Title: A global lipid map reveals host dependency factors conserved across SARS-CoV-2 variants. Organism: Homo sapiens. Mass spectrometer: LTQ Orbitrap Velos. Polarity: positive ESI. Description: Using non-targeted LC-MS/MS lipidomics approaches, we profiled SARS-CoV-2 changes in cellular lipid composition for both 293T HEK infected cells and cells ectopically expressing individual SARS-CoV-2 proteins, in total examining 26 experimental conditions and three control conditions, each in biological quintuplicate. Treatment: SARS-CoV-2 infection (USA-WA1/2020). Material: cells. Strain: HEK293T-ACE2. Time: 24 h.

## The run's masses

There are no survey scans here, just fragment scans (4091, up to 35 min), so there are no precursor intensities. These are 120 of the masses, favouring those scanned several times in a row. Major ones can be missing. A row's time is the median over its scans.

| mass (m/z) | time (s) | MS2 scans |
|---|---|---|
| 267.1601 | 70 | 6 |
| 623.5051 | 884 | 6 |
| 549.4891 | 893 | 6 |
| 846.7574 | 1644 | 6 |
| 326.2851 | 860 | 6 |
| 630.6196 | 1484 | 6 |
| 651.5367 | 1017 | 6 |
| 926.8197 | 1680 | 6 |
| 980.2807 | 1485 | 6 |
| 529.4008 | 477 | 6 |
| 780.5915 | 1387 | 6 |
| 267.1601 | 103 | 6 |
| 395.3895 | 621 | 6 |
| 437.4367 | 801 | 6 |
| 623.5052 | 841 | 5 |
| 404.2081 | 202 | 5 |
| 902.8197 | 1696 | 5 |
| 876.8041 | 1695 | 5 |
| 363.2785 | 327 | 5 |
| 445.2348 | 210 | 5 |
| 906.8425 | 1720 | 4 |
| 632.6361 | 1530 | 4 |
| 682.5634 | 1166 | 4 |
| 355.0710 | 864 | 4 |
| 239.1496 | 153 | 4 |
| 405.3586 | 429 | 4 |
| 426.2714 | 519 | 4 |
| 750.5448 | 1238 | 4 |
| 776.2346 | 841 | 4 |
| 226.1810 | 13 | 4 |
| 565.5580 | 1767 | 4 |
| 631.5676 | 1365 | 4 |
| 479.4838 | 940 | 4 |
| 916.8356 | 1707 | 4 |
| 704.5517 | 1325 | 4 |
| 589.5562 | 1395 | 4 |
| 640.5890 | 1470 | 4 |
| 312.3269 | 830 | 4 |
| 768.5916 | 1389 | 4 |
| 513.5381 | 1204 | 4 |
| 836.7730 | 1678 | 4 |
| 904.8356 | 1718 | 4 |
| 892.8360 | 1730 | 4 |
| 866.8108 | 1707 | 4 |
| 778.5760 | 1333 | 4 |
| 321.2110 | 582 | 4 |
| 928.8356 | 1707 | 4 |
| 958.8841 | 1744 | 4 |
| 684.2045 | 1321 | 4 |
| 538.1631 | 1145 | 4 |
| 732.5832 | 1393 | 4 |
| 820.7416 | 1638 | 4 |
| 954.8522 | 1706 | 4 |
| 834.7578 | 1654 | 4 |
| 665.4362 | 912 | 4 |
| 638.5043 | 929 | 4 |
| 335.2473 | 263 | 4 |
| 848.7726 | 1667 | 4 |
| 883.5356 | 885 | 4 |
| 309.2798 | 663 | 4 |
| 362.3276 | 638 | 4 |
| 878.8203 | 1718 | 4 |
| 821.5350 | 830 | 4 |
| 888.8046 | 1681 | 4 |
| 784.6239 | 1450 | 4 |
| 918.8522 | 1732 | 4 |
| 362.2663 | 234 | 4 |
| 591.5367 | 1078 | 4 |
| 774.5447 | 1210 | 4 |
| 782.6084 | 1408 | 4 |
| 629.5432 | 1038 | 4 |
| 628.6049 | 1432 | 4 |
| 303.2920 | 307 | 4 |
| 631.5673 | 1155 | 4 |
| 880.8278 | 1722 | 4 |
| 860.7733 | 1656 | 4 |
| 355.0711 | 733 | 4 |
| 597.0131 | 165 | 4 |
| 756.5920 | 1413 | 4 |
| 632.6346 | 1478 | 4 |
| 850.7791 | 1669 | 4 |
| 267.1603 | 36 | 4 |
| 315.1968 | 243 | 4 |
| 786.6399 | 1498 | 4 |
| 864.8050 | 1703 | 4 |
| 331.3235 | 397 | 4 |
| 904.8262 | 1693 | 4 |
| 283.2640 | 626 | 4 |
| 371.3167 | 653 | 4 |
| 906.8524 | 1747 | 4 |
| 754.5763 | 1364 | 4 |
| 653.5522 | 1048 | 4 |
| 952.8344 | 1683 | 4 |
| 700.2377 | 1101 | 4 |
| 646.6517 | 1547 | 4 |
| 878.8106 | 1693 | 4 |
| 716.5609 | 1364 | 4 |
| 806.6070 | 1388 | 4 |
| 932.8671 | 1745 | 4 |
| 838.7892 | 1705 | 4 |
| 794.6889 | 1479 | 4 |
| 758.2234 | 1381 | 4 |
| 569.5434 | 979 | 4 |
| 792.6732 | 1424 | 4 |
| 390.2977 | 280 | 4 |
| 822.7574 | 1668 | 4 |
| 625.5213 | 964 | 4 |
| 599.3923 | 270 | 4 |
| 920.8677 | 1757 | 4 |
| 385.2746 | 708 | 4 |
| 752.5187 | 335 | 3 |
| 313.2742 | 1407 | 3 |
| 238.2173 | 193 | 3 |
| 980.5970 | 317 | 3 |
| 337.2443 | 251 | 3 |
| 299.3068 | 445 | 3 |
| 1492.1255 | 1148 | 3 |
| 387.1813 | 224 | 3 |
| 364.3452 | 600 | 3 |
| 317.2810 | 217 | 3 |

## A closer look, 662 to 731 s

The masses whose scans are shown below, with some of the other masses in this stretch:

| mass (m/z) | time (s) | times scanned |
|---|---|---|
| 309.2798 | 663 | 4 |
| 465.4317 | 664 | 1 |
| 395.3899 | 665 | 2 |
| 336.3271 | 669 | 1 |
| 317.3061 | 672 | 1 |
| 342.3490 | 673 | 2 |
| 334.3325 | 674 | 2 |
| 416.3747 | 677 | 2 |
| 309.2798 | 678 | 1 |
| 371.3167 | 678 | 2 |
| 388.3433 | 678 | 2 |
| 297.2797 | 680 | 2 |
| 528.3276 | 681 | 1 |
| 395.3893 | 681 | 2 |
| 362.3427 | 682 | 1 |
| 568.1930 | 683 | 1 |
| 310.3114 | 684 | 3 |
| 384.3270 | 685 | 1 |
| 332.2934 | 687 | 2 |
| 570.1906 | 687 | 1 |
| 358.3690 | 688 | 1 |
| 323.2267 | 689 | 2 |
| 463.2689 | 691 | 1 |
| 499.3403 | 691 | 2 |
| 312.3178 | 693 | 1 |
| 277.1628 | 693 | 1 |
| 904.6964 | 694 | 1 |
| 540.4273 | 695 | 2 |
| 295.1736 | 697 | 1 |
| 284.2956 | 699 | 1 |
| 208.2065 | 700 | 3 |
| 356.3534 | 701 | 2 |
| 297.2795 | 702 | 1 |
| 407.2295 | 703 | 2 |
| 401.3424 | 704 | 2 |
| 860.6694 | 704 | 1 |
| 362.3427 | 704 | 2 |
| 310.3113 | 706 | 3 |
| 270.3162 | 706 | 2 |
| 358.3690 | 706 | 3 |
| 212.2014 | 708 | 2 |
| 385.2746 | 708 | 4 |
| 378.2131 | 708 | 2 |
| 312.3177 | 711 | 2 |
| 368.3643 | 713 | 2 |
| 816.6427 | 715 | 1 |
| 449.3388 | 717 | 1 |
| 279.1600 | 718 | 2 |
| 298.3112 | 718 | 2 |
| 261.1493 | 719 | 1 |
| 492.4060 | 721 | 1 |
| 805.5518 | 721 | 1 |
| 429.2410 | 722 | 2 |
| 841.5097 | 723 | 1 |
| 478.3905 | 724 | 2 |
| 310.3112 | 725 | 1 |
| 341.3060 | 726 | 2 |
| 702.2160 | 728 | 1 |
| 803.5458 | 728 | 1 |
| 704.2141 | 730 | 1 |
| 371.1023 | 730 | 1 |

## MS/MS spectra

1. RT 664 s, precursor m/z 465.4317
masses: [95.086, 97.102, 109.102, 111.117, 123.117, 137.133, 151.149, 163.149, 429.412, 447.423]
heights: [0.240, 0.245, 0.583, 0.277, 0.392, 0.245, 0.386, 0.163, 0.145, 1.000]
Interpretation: Ion formula C30H57O3+; adduct and structure open.
Peaks:
95.086 C7H11+
97.102 C7H13+
109.102 C8H13+
111.117 C8H15+
123.117 C9H15+
137.133 C10H17+
151.149 C11H19+
163.149 C12H19+
429.412 C30H53O+
447.423 C30H55O2+

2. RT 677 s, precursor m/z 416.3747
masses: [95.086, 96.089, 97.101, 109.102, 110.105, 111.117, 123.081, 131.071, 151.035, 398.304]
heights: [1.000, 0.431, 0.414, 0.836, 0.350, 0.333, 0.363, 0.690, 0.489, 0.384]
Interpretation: Best ion formula, uncertain: C24H50NO4+.

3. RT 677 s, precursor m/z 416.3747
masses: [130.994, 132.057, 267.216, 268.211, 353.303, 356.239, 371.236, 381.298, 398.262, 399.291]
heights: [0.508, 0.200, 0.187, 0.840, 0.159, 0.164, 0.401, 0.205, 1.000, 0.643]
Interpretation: Best ion formula, uncertain: C24H50NO4+. This scan alone may not settle the call. Some main peaks are unassigned, so the spectrum may be mixed.

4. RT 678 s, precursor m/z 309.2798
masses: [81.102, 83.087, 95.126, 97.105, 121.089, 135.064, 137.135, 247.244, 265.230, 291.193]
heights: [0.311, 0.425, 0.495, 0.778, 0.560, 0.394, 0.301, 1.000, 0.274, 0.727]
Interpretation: Best ion formula, uncertain: C20H37O2+. Some main peaks are unassigned, so the spectrum may be mixed.

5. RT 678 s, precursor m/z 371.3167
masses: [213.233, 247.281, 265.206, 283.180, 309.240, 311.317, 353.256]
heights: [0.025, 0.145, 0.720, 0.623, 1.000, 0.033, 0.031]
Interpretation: Best ion formula, uncertain: C22H43O4+. This scan alone may not settle the call. Some main peaks are unassigned, so the spectrum may be mixed.

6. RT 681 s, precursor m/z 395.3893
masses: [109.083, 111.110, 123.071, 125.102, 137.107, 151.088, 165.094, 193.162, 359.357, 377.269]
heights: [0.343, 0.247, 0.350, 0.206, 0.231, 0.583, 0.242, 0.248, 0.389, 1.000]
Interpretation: Ion formula C26H51O2+; adduct and structure open. This scan alone may not settle the call. Some main peaks are unassigned, so the spectrum may be mixed.

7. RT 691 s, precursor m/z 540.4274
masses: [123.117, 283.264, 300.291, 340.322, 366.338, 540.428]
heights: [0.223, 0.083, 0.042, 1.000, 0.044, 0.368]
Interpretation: Ion formula C31H58NO6+; adduct and structure open. Likely class: Fatty Acyls.
Peaks:
123.117 C9H15+
283.264 C18H35O2+
300.291 C18H38NO2+
340.322 C21H42NO2+
366.338 C23H44NO2+
540.428 precursor

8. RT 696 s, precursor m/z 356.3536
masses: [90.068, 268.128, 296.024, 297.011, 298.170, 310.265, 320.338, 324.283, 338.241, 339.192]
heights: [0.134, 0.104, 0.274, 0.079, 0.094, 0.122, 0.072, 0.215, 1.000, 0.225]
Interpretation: Best ion formula, uncertain: C22H46NO2+. Some main peaks are unassigned, so the spectrum may be mixed.

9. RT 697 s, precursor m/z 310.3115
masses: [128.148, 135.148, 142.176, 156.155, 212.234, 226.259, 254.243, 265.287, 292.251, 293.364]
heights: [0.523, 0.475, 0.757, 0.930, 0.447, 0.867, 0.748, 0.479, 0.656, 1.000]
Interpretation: Best ion formula, uncertain: C20H40NO+. This scan alone may not settle the call. Some main peaks are unassigned, so the spectrum may be mixed.

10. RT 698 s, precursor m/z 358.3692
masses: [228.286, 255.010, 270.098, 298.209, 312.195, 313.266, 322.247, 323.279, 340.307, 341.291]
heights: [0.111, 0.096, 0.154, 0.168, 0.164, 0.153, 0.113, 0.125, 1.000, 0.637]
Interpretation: Best ion formula, uncertain: C22H48NO2+. Some main peaks are unassigned, so the spectrum may be mixed.

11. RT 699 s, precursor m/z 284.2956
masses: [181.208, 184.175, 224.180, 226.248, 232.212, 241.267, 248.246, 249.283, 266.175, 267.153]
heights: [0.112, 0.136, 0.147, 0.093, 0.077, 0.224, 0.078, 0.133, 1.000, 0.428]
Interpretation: Best ion formula, uncertain: C18H38NO+. Some main peaks are unassigned, so the spectrum may be mixed.

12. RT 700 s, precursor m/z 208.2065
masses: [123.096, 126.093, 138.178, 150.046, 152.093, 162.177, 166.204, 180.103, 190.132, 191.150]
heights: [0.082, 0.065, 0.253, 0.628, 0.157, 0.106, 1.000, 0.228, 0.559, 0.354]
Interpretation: Best ion formula, uncertain: C14H26N+. Some main peaks are unassigned, so the spectrum may be mixed.

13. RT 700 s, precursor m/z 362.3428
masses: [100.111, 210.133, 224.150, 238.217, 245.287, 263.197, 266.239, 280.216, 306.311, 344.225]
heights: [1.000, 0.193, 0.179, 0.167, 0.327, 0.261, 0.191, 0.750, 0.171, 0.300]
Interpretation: C24H44NO+; most likely C24H43NO as [M+H]+. No structure assigned. Some main peaks are unassigned, so the spectrum may be mixed.

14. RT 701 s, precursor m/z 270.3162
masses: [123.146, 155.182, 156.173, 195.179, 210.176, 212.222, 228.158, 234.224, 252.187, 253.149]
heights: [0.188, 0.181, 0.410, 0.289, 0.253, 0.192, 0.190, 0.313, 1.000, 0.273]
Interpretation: Best ion formula, uncertain: C18H40N+. Some main peaks are unassigned, so the spectrum may be mixed.

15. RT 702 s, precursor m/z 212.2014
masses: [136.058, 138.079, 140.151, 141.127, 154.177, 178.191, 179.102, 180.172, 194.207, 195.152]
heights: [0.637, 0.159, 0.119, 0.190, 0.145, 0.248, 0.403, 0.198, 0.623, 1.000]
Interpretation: Best ion formula, uncertain: C13H26NO+. This scan alone may not settle the call. Some main peaks are unassigned, so the spectrum may be mixed.

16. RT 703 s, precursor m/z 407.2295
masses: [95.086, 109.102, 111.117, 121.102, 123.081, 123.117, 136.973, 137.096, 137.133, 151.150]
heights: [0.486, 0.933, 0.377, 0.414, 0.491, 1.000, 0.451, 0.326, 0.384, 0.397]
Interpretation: C20H39O4S2+; most likely C20H38O4S2 as [M+H]+. No structure assigned. This scan alone may not settle the call.
Peaks:
95.086 C7H11+
109.102 C8H13+
111.117 C8H15+
121.102 C9H13+
123.081 C8H11O+
123.117 C9H15+
136.973 C3H5O2S2+
137.096 C9H13O+
137.133 C10H17+
151.150 C11H19+

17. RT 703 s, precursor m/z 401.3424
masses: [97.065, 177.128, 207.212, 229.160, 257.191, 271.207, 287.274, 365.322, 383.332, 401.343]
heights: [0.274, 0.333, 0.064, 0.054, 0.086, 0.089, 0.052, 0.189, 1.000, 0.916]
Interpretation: C27H44O2, [M+H]+: 7-alpha-hydroxy-4-cholesten-3-one or an isomer (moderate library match). CC(C)CCCC(C)C1CCC2C3C(O)CC4=CC(=O)CCC4(C)C3CCC12C Could also be 7alpha-Hydroxy-4-cholesten-3-one (CC(C)CCCC(C)C1CCC2C3C(O)C=C4CC(=O)CCC4(C)C3CCC12C). (Steroids and steroid derivatives).
Peaks:
97.065 C6H9O+
177.128 C12H17O+
207.212 C15H27+
229.160 C16H21O+
257.191 C18H25O+
271.207 C19H27O+
287.274 C21H35+
365.322 C27H41+
383.332 C27H43O+
401.343 precursor

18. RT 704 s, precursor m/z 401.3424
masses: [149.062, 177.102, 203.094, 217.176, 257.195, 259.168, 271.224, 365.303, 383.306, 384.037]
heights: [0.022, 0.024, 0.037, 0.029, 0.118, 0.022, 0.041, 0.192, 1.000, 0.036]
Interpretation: Ion formula C27H45O2+; adduct and structure open. This scan alone may not settle the call. Some main peaks are unassigned, so the spectrum may be mixed.

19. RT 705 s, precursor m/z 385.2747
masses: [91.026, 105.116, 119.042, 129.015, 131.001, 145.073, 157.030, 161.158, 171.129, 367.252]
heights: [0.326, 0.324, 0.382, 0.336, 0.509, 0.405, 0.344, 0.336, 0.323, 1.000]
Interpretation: Best ion formula, uncertain: C25H37O3+. Some main peaks are unassigned, so the spectrum may be mixed.

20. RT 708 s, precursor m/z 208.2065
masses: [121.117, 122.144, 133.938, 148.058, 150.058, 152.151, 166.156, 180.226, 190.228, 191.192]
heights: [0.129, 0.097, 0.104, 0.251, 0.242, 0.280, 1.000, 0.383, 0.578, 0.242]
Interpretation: Best ion formula, uncertain: C14H26N+. This scan alone may not settle the call. Some main peaks are unassigned, so the spectrum may be mixed.

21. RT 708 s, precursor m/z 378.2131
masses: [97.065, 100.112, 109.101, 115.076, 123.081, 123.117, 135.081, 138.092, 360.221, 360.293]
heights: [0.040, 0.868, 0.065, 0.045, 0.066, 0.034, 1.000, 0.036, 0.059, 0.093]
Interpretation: Ranked ion formulas (unconfirmed): C17H32NO8+ 0.70. Assuming C17H32NO8+: fragment formulas: 135.081 C9H11O+, 123.081 C8H11O+, 115.076 C6H11O2+, 109.101 C8H13+. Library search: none.

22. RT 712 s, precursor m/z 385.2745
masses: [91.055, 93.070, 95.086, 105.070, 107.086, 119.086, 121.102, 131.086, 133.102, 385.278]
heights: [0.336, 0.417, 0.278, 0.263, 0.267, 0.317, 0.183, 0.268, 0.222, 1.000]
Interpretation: Ion formula C25H37O3+; adduct and structure open.
Peaks:
91.055 C7H7+
93.070 C7H9+
95.086 C7H11+
105.070 C8H9+
107.086 C8H11+
119.086 C9H11+
121.102 C9H13+
131.086 C10H11+
133.102 C10H13+
385.278 precursor

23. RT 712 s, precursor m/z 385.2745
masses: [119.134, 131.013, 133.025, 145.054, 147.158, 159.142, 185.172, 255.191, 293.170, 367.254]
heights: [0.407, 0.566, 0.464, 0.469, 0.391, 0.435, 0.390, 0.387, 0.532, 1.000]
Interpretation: Ion formula C25H37O3+; adduct and structure open. This scan alone may not settle the call. Some main peaks are unassigned, so the spectrum may be mixed.

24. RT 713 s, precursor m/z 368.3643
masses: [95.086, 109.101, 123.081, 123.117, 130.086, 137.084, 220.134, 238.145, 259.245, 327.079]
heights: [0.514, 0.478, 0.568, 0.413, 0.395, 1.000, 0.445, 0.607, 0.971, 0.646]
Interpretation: Small ions: 123.117 C9H15+, 123.081 C8H11O+, 109.101 C8H13+, 95.086 C7H11+. No formula scored well. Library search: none.

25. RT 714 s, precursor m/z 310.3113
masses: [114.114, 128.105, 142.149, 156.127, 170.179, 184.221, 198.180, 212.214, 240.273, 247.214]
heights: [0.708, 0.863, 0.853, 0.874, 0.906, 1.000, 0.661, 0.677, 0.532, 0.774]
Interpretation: Best ion formula, uncertain: C20H40NO+. Some main peaks are unassigned, so the spectrum may be mixed.

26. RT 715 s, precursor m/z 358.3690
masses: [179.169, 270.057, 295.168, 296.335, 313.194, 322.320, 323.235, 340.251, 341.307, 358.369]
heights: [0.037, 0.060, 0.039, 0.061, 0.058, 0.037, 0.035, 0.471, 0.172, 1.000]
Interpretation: Best ion formula, uncertain: C22H48NO2+.

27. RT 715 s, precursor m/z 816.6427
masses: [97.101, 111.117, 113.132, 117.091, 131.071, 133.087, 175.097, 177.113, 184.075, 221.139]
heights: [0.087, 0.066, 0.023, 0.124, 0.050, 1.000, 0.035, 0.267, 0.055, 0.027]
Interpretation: C42H90NO13+; most likely C42H86O13 as [M+NH4]+. No structure assigned.
Peaks:
97.101 C7H13+
111.117 C8H15+
117.091 C6H13O2+
131.071 C6H11O3+
133.087 C6H13O3+
177.113 C8H17O4+
Possible structures for C42H86O13 [M+NH4]+ (probability):
CCCCCCCCCCCCCCCCCCOCCOCCOCCOCCOCCOCCOCCOCCOCCOCCOCCOCCO: 0.49
other: 0.51

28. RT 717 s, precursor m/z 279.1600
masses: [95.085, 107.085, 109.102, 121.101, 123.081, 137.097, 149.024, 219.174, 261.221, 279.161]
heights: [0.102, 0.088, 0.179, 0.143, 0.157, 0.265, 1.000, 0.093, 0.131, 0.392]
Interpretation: C16H23O4+; most likely C16H22O4 as [M+H]+. No structure assigned.
Peaks:
95.085 C7H11+
107.085 C8H11+
109.102 C8H13+
121.101 C9H13+
123.081 C8H11O+
137.097 C9H13O+
149.024 C8H5O3+
279.161 precursor

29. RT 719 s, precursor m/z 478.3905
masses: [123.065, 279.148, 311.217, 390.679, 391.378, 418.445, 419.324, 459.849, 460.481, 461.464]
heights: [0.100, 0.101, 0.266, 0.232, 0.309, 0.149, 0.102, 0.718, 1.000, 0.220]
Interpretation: Best ion formula, uncertain: C29H52NO4+. This scan alone may not settle the call. Some main peaks are unassigned, so the spectrum may be mixed.

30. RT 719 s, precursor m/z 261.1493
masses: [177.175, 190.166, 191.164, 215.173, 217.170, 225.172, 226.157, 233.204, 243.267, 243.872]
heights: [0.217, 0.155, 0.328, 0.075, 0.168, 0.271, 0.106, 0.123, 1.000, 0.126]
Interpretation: Best ion formula, uncertain: C16H21O3+. This scan alone may not settle the call. Some main peaks are unassigned, so the spectrum may be mixed.

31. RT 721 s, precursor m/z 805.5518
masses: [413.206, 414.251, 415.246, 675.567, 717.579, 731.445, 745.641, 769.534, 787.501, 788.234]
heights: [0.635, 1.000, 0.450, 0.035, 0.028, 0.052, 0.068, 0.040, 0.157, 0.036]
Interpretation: Best ion formula, uncertain: C45H78N2O8P+.

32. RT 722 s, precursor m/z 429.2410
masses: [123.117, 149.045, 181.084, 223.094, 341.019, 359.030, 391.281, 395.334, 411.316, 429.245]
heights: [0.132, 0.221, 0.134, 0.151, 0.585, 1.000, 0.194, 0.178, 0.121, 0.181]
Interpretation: Small ions: 123.117 C9H15+. No formula scored well. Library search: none.

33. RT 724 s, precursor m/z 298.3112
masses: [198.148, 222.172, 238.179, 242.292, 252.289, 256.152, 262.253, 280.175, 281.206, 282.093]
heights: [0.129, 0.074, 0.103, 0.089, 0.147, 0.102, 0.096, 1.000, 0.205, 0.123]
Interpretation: Best ion formula, uncertain: C19H40NO+. Some main peaks are unassigned, so the spectrum may be mixed.

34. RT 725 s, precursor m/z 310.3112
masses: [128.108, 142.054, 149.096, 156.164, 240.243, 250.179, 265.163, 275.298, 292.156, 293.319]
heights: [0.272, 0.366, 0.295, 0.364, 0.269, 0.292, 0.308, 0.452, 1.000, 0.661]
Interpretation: Best ion formula, uncertain: C20H40NO+. Some main peaks are unassigned, so the spectrum may be mixed.

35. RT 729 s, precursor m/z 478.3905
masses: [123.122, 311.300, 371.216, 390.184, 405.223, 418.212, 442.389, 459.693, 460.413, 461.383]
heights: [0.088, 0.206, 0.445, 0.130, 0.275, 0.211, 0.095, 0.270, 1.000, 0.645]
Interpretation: Best ion formula, uncertain: C29H52NO4+. Some main peaks are unassigned, so the spectrum may be mixed.

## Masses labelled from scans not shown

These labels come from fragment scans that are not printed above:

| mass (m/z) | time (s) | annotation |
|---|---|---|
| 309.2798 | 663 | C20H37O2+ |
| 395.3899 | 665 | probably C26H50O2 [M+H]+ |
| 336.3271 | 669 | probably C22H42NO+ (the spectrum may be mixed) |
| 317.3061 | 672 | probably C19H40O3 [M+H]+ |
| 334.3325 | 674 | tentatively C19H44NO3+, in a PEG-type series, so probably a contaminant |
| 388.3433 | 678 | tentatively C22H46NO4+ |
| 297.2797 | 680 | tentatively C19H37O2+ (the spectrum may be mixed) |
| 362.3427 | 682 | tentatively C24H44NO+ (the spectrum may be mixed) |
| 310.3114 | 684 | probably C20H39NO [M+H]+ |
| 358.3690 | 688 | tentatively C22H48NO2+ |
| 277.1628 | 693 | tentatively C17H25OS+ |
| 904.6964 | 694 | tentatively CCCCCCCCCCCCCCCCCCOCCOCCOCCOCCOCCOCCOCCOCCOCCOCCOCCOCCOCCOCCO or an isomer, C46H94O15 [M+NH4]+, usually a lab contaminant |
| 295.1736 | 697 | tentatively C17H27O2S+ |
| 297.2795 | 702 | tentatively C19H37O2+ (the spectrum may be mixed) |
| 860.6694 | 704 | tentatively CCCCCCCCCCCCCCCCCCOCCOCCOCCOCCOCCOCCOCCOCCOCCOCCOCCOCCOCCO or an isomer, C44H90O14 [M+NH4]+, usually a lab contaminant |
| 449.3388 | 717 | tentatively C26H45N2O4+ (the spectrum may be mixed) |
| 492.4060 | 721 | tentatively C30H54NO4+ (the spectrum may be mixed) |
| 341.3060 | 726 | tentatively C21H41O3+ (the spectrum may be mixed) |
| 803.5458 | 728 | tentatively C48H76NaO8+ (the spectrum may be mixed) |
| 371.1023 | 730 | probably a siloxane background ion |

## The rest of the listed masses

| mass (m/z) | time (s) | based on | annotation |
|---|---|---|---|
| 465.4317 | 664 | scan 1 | C30H57O3+ |
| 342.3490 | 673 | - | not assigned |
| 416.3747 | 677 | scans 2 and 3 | tentatively C24H50NO4+ |
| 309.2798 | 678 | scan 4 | tentatively C20H37O2+ (the spectrum may be mixed) |
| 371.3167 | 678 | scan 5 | tentatively C22H43O4+ (the spectrum may be mixed) |
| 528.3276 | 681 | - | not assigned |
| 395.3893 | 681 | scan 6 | probably C26H51O2+ (the spectrum may be mixed) |
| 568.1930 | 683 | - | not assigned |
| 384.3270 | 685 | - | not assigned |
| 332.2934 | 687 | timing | probably [M+Na]+ of the molecule that gives 310.3114 (C20H39NO) |
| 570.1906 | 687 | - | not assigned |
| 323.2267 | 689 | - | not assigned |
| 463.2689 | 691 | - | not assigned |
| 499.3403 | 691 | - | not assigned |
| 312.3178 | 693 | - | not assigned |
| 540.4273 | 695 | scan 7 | C31H58NO6+ |
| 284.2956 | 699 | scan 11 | tentatively C18H38NO+ (the spectrum may be mixed) |
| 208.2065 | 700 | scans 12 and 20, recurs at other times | tentatively C14H26N+ (the spectrum may be mixed) (perhaps background, or a peak's tail) |
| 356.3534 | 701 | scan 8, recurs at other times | tentatively C22H46NO2+ (the spectrum may be mixed) (perhaps background, or a peak's tail) |
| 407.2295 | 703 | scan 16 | probably C20H38O4S2 [M+H]+ |
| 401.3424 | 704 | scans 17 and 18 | tentatively 7-alpha-hydroxy-4-cholesten-3-one or an isomer, C27H44O2 [M+H]+ |
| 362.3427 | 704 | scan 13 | probably C24H43NO [M+H]+ (the spectrum may be mixed) |
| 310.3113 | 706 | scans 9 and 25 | tentatively C20H40NO+ (the spectrum may be mixed) |
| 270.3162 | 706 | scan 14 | tentatively C18H40N+ (the spectrum may be mixed) |
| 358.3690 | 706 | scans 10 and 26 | tentatively C22H48NO2+ (the spectrum may be mixed) |
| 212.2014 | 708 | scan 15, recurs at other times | tentatively C13H26NO+ (the spectrum may be mixed) (perhaps background, or a peak's tail) |
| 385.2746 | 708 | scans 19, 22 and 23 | tentatively C25H37O3+ (the spectrum may be mixed) |
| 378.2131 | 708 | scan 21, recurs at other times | not assigned (perhaps background, or a peak's tail) |
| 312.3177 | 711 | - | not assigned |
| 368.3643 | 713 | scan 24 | not assigned |
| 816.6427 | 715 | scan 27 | probably C42H86O13 [M+NH4]+ |
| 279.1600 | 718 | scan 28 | probably C16H22O4 [M+H]+ |
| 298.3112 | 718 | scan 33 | tentatively C19H40NO+ (the spectrum may be mixed) |
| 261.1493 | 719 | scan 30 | tentatively C16H21O3+ (the spectrum may be mixed) |
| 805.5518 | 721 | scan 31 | tentatively C45H78N2O8P+ |
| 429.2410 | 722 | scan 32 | not assigned |
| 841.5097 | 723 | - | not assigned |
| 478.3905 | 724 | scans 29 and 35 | tentatively C29H52NO4+ (the spectrum may be mixed) |
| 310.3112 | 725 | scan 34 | tentatively C20H40NO+ (the spectrum may be mixed) |
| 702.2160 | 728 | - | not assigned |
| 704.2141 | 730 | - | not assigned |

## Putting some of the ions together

- At 684 s, 2 masses probably come from one molecule, C20H39NO: 310.3114 [M+H]+ and 332.2934 [M+Na]+.